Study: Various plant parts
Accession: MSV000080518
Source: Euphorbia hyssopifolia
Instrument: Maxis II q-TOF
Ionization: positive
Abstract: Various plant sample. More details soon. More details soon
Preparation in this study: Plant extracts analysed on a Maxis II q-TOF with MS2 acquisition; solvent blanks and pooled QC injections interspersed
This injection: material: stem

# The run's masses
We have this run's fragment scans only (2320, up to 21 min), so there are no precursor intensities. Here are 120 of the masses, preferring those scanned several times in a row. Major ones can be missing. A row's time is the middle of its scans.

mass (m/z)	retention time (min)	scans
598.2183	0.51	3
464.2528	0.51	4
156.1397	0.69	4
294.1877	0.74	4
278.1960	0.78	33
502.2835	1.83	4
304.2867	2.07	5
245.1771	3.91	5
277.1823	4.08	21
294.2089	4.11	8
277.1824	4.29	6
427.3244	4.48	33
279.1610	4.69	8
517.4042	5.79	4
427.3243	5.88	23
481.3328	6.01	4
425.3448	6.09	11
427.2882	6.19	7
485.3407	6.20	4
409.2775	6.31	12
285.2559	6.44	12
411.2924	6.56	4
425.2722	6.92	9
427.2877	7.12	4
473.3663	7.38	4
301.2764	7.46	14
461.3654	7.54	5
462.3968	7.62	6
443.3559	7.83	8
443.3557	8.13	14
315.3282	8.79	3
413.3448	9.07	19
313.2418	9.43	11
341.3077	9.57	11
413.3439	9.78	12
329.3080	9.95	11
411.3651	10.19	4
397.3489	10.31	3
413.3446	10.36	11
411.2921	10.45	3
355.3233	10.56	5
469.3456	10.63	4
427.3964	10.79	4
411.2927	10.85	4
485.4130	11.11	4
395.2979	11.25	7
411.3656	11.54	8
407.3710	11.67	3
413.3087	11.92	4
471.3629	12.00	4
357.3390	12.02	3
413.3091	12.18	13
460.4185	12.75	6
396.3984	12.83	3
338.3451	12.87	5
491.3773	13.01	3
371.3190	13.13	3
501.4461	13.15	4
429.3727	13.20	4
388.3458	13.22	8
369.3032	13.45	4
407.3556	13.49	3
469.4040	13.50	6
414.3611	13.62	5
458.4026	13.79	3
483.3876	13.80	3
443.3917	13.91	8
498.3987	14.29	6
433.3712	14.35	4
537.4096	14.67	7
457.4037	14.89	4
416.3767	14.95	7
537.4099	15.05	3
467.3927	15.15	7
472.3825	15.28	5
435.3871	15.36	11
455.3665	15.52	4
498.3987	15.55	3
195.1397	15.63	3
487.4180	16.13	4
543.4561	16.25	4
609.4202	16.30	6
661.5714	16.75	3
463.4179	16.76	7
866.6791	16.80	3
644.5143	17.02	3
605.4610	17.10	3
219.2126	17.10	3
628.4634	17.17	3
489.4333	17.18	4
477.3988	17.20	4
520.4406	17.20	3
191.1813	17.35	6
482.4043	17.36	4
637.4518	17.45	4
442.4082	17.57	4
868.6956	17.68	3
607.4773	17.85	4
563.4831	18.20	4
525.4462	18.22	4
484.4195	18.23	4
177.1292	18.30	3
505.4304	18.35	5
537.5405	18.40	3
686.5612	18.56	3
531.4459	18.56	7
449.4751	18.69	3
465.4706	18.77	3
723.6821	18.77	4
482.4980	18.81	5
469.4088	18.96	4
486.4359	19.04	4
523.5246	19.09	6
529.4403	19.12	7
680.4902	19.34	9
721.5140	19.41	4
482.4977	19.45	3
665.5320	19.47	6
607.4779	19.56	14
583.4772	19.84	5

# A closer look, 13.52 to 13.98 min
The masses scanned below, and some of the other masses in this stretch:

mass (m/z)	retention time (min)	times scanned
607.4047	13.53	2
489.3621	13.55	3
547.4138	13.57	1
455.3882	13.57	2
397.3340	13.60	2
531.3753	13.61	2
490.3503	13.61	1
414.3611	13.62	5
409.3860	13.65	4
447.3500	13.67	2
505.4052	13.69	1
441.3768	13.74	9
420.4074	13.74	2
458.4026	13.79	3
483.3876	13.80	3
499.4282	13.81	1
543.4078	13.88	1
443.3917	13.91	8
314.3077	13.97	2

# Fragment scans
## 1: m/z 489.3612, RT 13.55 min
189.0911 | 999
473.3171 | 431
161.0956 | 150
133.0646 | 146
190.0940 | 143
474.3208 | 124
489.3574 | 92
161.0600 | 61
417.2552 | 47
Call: Ion formula probably C30H49O5+. (p = 0.58).
Peak formulas, by exact mass:
  133.0646 C9H9O+
  161.0600 C10H9O2+
  161.0956 C11H13O+
  189.0911 C12H13O2+
  489.3574 C30H49O5+ (precursor)

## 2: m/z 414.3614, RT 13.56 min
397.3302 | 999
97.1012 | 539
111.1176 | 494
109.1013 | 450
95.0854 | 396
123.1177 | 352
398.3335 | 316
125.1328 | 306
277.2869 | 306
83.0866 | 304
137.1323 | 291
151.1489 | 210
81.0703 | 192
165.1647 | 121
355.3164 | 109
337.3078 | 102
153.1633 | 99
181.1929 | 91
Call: C24H48NO4+; most likely C24H44O4 as [M+NH4]+. No structure assigned. (p = 0.99).
Peak formulas, by exact mass:
  81.0703 C6H9+
  95.0854 C7H11+
  97.1012 C7H13+
  109.1013 C8H13+
  111.1176 C8H15+
  125.1328 C9H17+
  137.1323 C10H17+
  151.1489 C11H19+
  153.1633 C11H21+
  165.1647 C12H21+
  397.3302 C24H45O4+ (loss of NH3)

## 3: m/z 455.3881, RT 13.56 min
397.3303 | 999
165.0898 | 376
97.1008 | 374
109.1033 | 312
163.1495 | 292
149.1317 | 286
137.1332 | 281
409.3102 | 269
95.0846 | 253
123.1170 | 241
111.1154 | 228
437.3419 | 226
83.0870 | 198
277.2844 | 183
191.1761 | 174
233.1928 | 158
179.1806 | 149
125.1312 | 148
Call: Composition C26H51N2O4+; not identified further. This ion alone may not settle the call.

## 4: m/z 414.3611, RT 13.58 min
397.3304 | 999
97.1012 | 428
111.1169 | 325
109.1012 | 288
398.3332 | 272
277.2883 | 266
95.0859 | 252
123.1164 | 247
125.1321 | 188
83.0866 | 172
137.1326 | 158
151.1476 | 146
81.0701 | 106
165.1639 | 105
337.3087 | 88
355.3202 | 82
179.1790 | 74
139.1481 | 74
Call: C24H48NO4+; most likely C24H44O4 as [M+NH4]+. No structure assigned. (p = 0.99).
Peak formulas, by exact mass:
  81.0701 C6H9+
  95.0859 C7H11+
  97.1012 C7H13+
  109.1012 C8H13+
  111.1169 C8H15+
  125.1321 C9H17+
  137.1326 C10H17+
  139.1481 C10H19+
  151.1476 C11H19+
  165.1639 C12H21+
  179.1790 C13H23+
  277.2883 C20H37+
  337.3087 C22H41O2+ (loss of C2H7NO2)
  355.3202 C22H43O3+ (loss of C2H5NO)
  397.3304 C24H45O4+ (loss of NH3)

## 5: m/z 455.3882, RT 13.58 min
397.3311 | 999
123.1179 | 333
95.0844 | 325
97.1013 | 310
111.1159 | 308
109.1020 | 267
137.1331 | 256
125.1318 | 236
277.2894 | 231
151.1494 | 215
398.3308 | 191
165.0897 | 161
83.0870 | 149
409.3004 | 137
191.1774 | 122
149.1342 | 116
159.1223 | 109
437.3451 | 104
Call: Composition C26H51N2O4+; not identified further. This ion alone may not settle the call. (p = 0.93).
Peak formulas, by exact mass:
  97.1013 C7H13+
  109.1020 C8H13+
  111.1159 C8H15+
  125.1318 C9H17+
  137.1331 C10H17+
  277.2894 C20H37+
  397.3311 C24H45O4+ (loss of C2H6N2)

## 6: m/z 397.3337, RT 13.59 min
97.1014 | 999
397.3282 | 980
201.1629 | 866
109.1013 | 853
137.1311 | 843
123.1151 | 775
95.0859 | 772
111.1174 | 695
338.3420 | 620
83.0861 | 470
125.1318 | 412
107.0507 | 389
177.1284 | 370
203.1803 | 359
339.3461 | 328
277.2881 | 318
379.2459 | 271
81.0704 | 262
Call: Appears at about the same time as scan 2, and the two masses fit one molecule, C24H44O4, as [M+NH4]+ there and [M+H]+ here. Going by this scan only: Ranked ion formulas (unconfirmed): C24H45O4+, score 0.55. The first would be C24H44O4 as [M+H]+. If C24H45O4+: fragment formulas: 277.2881 C20H37+, 201.1629 C15H21+, 125.1318 C9H17+, 111.1174 C8H15+, 109.1013 C8H13+, 97.1014 C7H13+, 95.0859 C7H11+, 83.0861 C6H11+, 81.0704 C6H9+.

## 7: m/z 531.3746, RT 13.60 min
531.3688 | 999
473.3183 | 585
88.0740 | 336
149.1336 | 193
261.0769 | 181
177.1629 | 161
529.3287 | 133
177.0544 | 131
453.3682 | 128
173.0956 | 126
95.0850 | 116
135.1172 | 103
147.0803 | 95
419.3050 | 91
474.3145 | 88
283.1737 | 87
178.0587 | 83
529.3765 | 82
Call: By mass alone: 95.0850 C7H11+.

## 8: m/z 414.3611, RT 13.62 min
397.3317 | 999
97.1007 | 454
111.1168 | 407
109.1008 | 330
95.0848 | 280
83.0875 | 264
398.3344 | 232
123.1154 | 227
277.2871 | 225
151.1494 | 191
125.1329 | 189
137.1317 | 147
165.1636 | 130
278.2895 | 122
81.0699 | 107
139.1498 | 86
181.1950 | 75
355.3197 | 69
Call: Composition C24H48NO4+; not identified further. (p = 1.00).
Peak formulas, by exact mass:
  81.0699 C6H9+
  95.0848 C7H11+
  97.1007 C7H13+
  109.1008 C8H13+
  111.1168 C8H15+
  125.1329 C9H17+
  137.1317 C10H17+
  165.1636 C12H21+
  181.1950 C13H25+
  355.3197 C22H43O3+ (loss of C2H5NO)
  397.3317 C24H45O4+ (loss of NH3)

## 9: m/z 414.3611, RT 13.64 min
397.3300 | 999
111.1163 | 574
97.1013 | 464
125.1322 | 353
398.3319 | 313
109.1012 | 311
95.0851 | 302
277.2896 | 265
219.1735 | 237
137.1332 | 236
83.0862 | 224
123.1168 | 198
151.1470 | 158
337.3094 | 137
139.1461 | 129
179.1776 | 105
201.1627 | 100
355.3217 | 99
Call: C24H48NO4+; most likely C24H44O4 as [M+NH4]+. No structure assigned. (p = 0.98).
Peak formulas, by exact mass:
  83.0862 C6H11+
  95.0851 C7H11+
  97.1013 C7H13+
  109.1012 C8H13+
  111.1163 C8H15+
  125.1322 C9H17+
  137.1332 C10H17+
  219.1735 C15H23O+
  277.2896 C20H37+
  337.3094 C22H41O2+ (loss of C2H7NO2)
  355.3217 C22H43O3+ (loss of C2H5NO)
  397.3300 C24H45O4+ (loss of NH3)

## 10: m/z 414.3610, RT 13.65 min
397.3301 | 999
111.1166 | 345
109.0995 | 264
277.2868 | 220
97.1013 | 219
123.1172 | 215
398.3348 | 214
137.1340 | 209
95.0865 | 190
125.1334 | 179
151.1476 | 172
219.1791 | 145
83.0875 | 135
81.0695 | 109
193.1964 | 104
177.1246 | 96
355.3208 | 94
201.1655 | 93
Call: Losses from the precursor: NH3 to 397.3301. Ranked ion formulas (unconfirmed): C24H48NO4+, score 0.56. If C24H48NO4+: fragments: 397.3301 C24H45O4+, 355.3208 C22H43O3+, 151.1476 C11H19+, 125.1334 C9H17+, 111.1166 C8H15+, 97.1013 C7H13+, 95.0865 C7H11+, 81.0695 C6H9+.

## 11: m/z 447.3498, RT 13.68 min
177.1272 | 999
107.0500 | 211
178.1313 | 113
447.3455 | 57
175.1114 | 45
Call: Ranked ion formulas (unconfirmed): C28H47O4+, score 0.67. If C28H47O4+: assigned ions: 177.1272 C12H17O+, 175.1114 C12H15O+, 107.0500 C7H7O+.

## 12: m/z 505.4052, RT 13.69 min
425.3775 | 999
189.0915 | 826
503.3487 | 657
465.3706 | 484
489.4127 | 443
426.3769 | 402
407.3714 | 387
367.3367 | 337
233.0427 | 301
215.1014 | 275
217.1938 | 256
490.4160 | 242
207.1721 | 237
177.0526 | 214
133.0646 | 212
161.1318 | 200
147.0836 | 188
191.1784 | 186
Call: By mass alone: 161.1318 C12H17+.

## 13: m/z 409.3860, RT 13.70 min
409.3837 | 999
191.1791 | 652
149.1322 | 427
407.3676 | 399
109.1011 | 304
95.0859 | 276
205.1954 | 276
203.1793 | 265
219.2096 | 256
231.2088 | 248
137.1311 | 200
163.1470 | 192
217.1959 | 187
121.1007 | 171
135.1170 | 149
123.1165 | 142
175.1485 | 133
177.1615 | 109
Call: Composition C30H49+; not identified further. (p = 1.00).
Chance of each structure:
  0.07 beta-amyrin, CC1(C)CCC2(C)CCC3(C)C(=CCC4C5(C)CCC(O)C(C)(C)C5CCC43C)C2C1 as [M+H-H2O]+
  0.06 Dammarenediol II, CC(C)=CCCC(C)(O)C1CCC2(C)C1CCC1C3(C)CCC(O)C(C)(C)C3CCC12C as [M+H-2H2O]+
  0.87 other
Peak formulas, by exact mass:
  95.0859 C7H11+
  109.1011 C8H13+
  175.1485 C13H19+
  191.1791 C14H23+
  205.1954 C15H25+
  217.1959 C16H25+
  219.2096 C16H27+
  409.3837 C30H49+ (precursor)

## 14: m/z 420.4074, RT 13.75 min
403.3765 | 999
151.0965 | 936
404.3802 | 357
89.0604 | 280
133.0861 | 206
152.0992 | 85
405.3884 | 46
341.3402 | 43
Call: C24H54NO4+; most likely C24H50O4 as [M+NH4]+. No structure assigned. (p = 0.98).
Chance of each structure for C24H50O4 [M+NH4]+:
  0.50 2-[2-(2-octadecoxyethoxy)ethoxy]ethanol, CCCCCCCCCCCCCCCCCCOCCOCCOCCO
  0.03 CC(C)CCCCCCCCCCCCCCCOCCOCCOCCO (in silico)
  0.47 other
Peak formulas, by exact mass:
  151.0965 C6H15O4+
  341.3402 C22H45O2+
  403.3765 C24H51O4+ (loss of NH3)

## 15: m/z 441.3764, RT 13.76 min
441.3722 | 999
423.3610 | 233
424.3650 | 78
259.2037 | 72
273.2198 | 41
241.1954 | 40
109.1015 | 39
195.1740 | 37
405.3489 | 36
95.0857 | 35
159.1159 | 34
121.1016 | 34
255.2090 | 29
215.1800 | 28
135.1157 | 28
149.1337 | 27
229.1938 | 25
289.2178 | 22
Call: Composition C30H49O2+; not identified further. (p = 1.00).
Chance of each structure for C30H52O4 [M+H-2H2O]+:
  0.27 Protopanaxatriol, CC(C)=CCCC(C)(O)C1CCC2(C)C1C(O)CC1C3(C)CCC(O)C(C)(C)C3C(O)CC12C
  0.73 other
Peak formulas, by exact mass:
  95.0857 C7H11+
  109.1015 C8H13+
  159.1159 C12H15+
  195.1740 C13H23O+
  215.1800 C16H23+
  241.1954 C18H25+
  423.3610 C30H47O+ (loss of H2O)
  441.3722 C30H49O2+ (precursor)

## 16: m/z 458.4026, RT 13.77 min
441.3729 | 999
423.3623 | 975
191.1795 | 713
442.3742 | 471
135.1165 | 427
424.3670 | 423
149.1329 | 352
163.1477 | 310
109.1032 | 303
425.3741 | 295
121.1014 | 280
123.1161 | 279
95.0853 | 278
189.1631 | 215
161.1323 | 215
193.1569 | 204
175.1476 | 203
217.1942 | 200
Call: C30H52NO2+; most likely C30H48O2 as [M+NH4]+. No structure assigned. (p = 0.96). Likely class: Prenol lipids.
Peak formulas, by exact mass:
  95.0853 C7H11+
  161.1323 C12H17+
  175.1476 C13H19+
  189.1631 C14H21+
  191.1795 C14H23+
  217.1942 C16H25+
  423.3623 C30H47O+ (loss of H2O + NH3)
  441.3729 C30H49O2+ (loss of NH3)

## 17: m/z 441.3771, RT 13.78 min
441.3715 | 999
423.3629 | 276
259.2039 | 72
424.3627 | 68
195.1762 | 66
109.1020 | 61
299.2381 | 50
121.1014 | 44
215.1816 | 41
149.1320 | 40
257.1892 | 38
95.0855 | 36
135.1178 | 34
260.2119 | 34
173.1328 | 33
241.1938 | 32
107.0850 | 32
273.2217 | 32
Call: Composition C30H49O2+; not identified further. (p = 1.00).
Peak formulas, by exact mass:
  95.0855 C7H11+
  107.0850 C8H11+
  109.1020 C8H13+
  173.1328 C13H17+
  257.1892 C18H25O+
  273.2217 C19H29O+
  299.2381 C21H31O+
  423.3629 C30H47O+ (loss of H2O)
  441.3715 C30H49O2+ (precursor)

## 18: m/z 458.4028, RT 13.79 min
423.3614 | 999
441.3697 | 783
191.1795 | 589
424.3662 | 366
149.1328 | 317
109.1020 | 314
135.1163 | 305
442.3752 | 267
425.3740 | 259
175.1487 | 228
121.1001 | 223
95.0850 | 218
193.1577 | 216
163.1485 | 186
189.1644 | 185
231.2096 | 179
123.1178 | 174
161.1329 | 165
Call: C30H52NO2+; most likely C30H48O2 as [M+NH4]+. No structure assigned. (p = 0.95).
Peak formulas, by exact mass:
  95.0850 C7H11+
  109.1020 C8H13+
  161.1329 C12H17+
  175.1487 C13H19+
  189.1644 C14H21+
  191.1795 C14H23+
  193.1577 C13H21O+
  231.2096 C17H27+
  423.3614 C30H47O+ (loss of H2O + NH3)

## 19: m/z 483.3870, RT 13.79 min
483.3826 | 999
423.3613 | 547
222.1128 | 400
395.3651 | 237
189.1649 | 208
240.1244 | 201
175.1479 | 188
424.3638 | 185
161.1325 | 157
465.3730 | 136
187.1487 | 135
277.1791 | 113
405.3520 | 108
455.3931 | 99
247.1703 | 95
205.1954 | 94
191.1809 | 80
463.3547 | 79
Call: C32H51O3+; most likely C32H50O3 as [M+H]+. No structure assigned. (p = 0.94).
Peak formulas, by exact mass:
  161.1325 C12H17+
  175.1479 C13H19+
  187.1487 C14H19+
  205.1954 C15H25+
  247.1703 C16H23O2+
  277.1791 C17H25O3+
  405.3520 C30H45+ (loss of C2H6O3)
  423.3613 C30H47O+ (loss of C2H4O2)
  465.3730 C32H49O2+ (loss of H2O)
  483.3826 C32H51O3+ (precursor)

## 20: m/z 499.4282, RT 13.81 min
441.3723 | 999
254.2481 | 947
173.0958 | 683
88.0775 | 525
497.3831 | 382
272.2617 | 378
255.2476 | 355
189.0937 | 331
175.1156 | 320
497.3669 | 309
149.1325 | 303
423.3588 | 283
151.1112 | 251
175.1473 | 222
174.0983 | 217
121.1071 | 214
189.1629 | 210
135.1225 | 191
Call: Ranked ion formulas (unconfirmed): C32H55N2O2+, score 0.15.

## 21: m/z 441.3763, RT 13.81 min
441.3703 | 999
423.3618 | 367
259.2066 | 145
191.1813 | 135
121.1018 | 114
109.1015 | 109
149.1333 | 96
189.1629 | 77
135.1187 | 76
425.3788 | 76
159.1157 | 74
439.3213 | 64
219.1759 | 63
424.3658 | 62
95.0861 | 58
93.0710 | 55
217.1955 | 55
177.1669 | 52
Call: Composition C30H49O2+; not identified further. (p = 1.00). Likely class: Prenol lipids.
Peak formulas, by exact mass:
  95.0861 C7H11+
  109.1015 C8H13+
  189.1629 C14H21+
  217.1955 C16H25+
  259.2066 C18H27O+
  423.3618 C30H47O+ (loss of H2O)
  441.3703 C30H49O2+ (precursor)

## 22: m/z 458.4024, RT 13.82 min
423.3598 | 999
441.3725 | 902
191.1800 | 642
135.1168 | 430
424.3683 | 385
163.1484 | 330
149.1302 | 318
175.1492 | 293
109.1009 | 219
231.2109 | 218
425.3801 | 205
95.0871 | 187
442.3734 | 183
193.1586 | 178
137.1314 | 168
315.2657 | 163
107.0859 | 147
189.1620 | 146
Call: C30H52NO2+; most likely C30H48O2 as [M+NH4]+. No structure assigned. This scan alone may not settle the call. (p = 0.92).
Peak formulas, by exact mass:
  107.0859 C8H11+
  109.1009 C8H13+
  191.1800 C14H23+
  193.1586 C13H21O+
  231.2109 C17H27+
  424.3683 C30H48O+•
  441.3725 C30H49O2+ (loss of NH3)

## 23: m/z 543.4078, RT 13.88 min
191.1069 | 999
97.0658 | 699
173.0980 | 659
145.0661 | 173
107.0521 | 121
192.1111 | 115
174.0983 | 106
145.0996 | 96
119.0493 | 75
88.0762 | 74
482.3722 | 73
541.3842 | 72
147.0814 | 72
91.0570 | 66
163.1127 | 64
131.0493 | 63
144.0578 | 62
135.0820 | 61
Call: By mass alone: 88.0762 C4H10NO+.

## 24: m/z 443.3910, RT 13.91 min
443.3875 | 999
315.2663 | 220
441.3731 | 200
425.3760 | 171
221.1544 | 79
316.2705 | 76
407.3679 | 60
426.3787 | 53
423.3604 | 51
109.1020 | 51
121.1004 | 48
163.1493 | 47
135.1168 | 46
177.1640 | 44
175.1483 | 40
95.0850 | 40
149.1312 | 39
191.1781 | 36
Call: C30H51O2+; most likely C30H50O2 as [M+H]+. No structure assigned. (p = 0.94). Likely class: Prenol lipids.
Peak formulas, by exact mass:
  95.0850 C7H11+
  109.1020 C8H13+
  175.1483 C13H19+
  177.1640 C13H21+
  221.1544 C14H21O2+
  407.3679 C30H47+ (loss of 2 H2O)
  425.3760 C30H49O+ (loss of H2O)
  443.3875 C30H51O2+ (precursor)

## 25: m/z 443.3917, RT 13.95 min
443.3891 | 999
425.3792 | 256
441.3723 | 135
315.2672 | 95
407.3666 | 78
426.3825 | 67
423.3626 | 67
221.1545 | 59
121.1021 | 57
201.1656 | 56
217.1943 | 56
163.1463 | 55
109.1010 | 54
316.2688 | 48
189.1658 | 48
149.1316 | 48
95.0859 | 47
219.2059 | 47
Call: Composition C30H51O2+; not identified further. (p = 1.00). Likely class: Prenol lipids.
Peak formulas, by exact mass:
  95.0859 C7H11+
  109.1010 C8H13+
  217.1943 C16H25+
  221.1545 C14H21O2+
  315.2672 C22H35O+
  407.3666 C30H47+ (loss of 2 H2O)
  425.3792 C30H49O+ (loss of H2O)
  443.3891 C30H51O2+ (precursor)

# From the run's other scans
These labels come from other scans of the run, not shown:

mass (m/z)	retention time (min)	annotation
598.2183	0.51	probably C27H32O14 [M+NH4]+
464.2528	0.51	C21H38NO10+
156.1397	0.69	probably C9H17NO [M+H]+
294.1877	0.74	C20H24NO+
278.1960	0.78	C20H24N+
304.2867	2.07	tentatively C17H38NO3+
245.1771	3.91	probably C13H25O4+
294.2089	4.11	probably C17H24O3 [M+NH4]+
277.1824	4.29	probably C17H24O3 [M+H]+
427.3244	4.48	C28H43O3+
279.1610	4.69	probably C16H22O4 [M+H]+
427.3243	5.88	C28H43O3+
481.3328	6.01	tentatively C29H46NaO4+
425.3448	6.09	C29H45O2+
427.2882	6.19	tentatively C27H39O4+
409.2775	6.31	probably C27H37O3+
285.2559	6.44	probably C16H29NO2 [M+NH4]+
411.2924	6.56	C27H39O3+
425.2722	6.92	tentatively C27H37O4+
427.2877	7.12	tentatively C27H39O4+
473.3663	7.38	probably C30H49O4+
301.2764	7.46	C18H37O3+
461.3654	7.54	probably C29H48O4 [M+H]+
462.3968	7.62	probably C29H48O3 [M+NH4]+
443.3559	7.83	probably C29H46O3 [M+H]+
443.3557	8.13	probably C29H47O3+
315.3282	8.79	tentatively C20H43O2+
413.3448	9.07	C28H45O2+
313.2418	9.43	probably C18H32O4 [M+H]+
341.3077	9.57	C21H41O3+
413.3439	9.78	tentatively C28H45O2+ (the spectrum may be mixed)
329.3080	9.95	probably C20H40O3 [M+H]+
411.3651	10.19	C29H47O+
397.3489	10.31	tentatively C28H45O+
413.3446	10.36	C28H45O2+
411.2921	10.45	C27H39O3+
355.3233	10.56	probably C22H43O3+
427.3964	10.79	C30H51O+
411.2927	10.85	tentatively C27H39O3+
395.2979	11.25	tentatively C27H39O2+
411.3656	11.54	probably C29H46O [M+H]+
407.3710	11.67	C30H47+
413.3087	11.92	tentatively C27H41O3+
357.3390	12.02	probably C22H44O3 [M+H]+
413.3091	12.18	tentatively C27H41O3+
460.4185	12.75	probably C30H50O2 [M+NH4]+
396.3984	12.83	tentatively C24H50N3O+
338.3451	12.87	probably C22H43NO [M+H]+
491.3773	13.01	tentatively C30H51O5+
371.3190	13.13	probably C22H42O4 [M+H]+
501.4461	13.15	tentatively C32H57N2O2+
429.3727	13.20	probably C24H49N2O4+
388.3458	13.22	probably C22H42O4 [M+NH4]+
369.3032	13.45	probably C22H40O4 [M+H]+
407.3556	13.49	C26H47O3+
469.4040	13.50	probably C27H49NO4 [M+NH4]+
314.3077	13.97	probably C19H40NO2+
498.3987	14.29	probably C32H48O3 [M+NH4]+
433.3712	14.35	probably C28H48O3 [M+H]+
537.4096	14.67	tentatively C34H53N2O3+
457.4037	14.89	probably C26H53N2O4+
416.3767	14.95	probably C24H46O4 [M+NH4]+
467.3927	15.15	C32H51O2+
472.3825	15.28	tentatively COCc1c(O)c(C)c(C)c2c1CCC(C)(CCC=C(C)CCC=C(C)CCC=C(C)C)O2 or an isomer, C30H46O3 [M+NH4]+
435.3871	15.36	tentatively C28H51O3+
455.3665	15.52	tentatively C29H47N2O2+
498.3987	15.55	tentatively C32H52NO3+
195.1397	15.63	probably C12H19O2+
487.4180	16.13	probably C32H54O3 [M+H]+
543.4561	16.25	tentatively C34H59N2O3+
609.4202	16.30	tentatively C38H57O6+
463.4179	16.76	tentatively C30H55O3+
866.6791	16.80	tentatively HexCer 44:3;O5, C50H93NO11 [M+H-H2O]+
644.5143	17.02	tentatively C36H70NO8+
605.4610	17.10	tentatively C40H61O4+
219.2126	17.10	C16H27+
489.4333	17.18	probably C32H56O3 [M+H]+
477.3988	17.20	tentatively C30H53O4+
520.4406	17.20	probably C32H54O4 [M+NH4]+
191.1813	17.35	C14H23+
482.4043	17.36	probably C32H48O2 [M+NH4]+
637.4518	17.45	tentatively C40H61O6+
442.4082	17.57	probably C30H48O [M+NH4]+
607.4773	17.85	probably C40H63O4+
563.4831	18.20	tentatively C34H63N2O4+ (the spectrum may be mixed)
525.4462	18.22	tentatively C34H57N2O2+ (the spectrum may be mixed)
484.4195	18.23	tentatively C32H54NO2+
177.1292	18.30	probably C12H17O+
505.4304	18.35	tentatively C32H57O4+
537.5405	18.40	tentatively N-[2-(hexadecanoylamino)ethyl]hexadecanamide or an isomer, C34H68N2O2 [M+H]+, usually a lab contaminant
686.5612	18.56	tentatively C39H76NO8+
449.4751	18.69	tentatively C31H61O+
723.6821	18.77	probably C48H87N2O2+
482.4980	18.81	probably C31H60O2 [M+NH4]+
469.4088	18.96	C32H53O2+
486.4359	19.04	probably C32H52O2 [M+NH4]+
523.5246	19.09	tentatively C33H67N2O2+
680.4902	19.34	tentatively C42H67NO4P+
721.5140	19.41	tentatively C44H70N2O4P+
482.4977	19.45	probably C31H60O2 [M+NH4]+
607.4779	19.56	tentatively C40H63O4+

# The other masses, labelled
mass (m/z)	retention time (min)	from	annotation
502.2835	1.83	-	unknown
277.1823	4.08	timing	probably [M+H]+ of the molecule that gives 294.2089 (C17H24O3)
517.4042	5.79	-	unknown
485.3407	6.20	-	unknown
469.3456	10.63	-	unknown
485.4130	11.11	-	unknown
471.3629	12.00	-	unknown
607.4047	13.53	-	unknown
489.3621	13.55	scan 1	tentatively C30H49O5+
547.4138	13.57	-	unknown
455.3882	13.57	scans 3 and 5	probably C26H51N2O4+
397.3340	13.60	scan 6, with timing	probably [M+H]+ of the molecule that gives 414.3611 (C24H44O4)
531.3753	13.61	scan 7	unknown
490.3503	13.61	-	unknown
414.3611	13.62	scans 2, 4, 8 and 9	probably C24H44O4 [M+NH4]+
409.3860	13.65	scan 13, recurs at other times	C30H49+ (perhaps background, or a peak's tail)
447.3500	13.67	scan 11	unknown
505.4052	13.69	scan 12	unknown
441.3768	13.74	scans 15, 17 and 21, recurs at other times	C30H49O2+ (perhaps background, or a peak's tail)
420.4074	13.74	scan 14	probably C24H50O4 [M+NH4]+
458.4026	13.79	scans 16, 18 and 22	probably C30H48O2 [M+NH4]+
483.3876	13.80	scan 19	probably C32H50O3 [M+H]+
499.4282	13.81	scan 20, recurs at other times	unknown (perhaps background, or a peak's tail)
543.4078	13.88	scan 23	unknown
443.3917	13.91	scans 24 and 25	probably C30H50O2 [M+H]+
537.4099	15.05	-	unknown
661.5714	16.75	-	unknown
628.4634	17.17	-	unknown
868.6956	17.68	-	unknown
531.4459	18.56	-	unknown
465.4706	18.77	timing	probably [M+H]+ of the molecule that gives 482.4980 (C31H60O2)
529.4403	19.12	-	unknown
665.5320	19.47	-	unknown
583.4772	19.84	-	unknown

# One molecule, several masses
- At 4.11 min, 2 masses probably come from one molecule, C17H24O3: 294.2089 [M+NH4]+ and 277.1823 [M+H]+.
- At 13.62 min, 2 masses probably come from one molecule, C24H44O4: 414.3611 [M+NH4]+ and 397.3340 [M+H]+.
- At 18.81 min, 2 masses probably come from one molecule, C31H60O2: 482.4980 [M+NH4]+ and 465.4706 [M+H]+.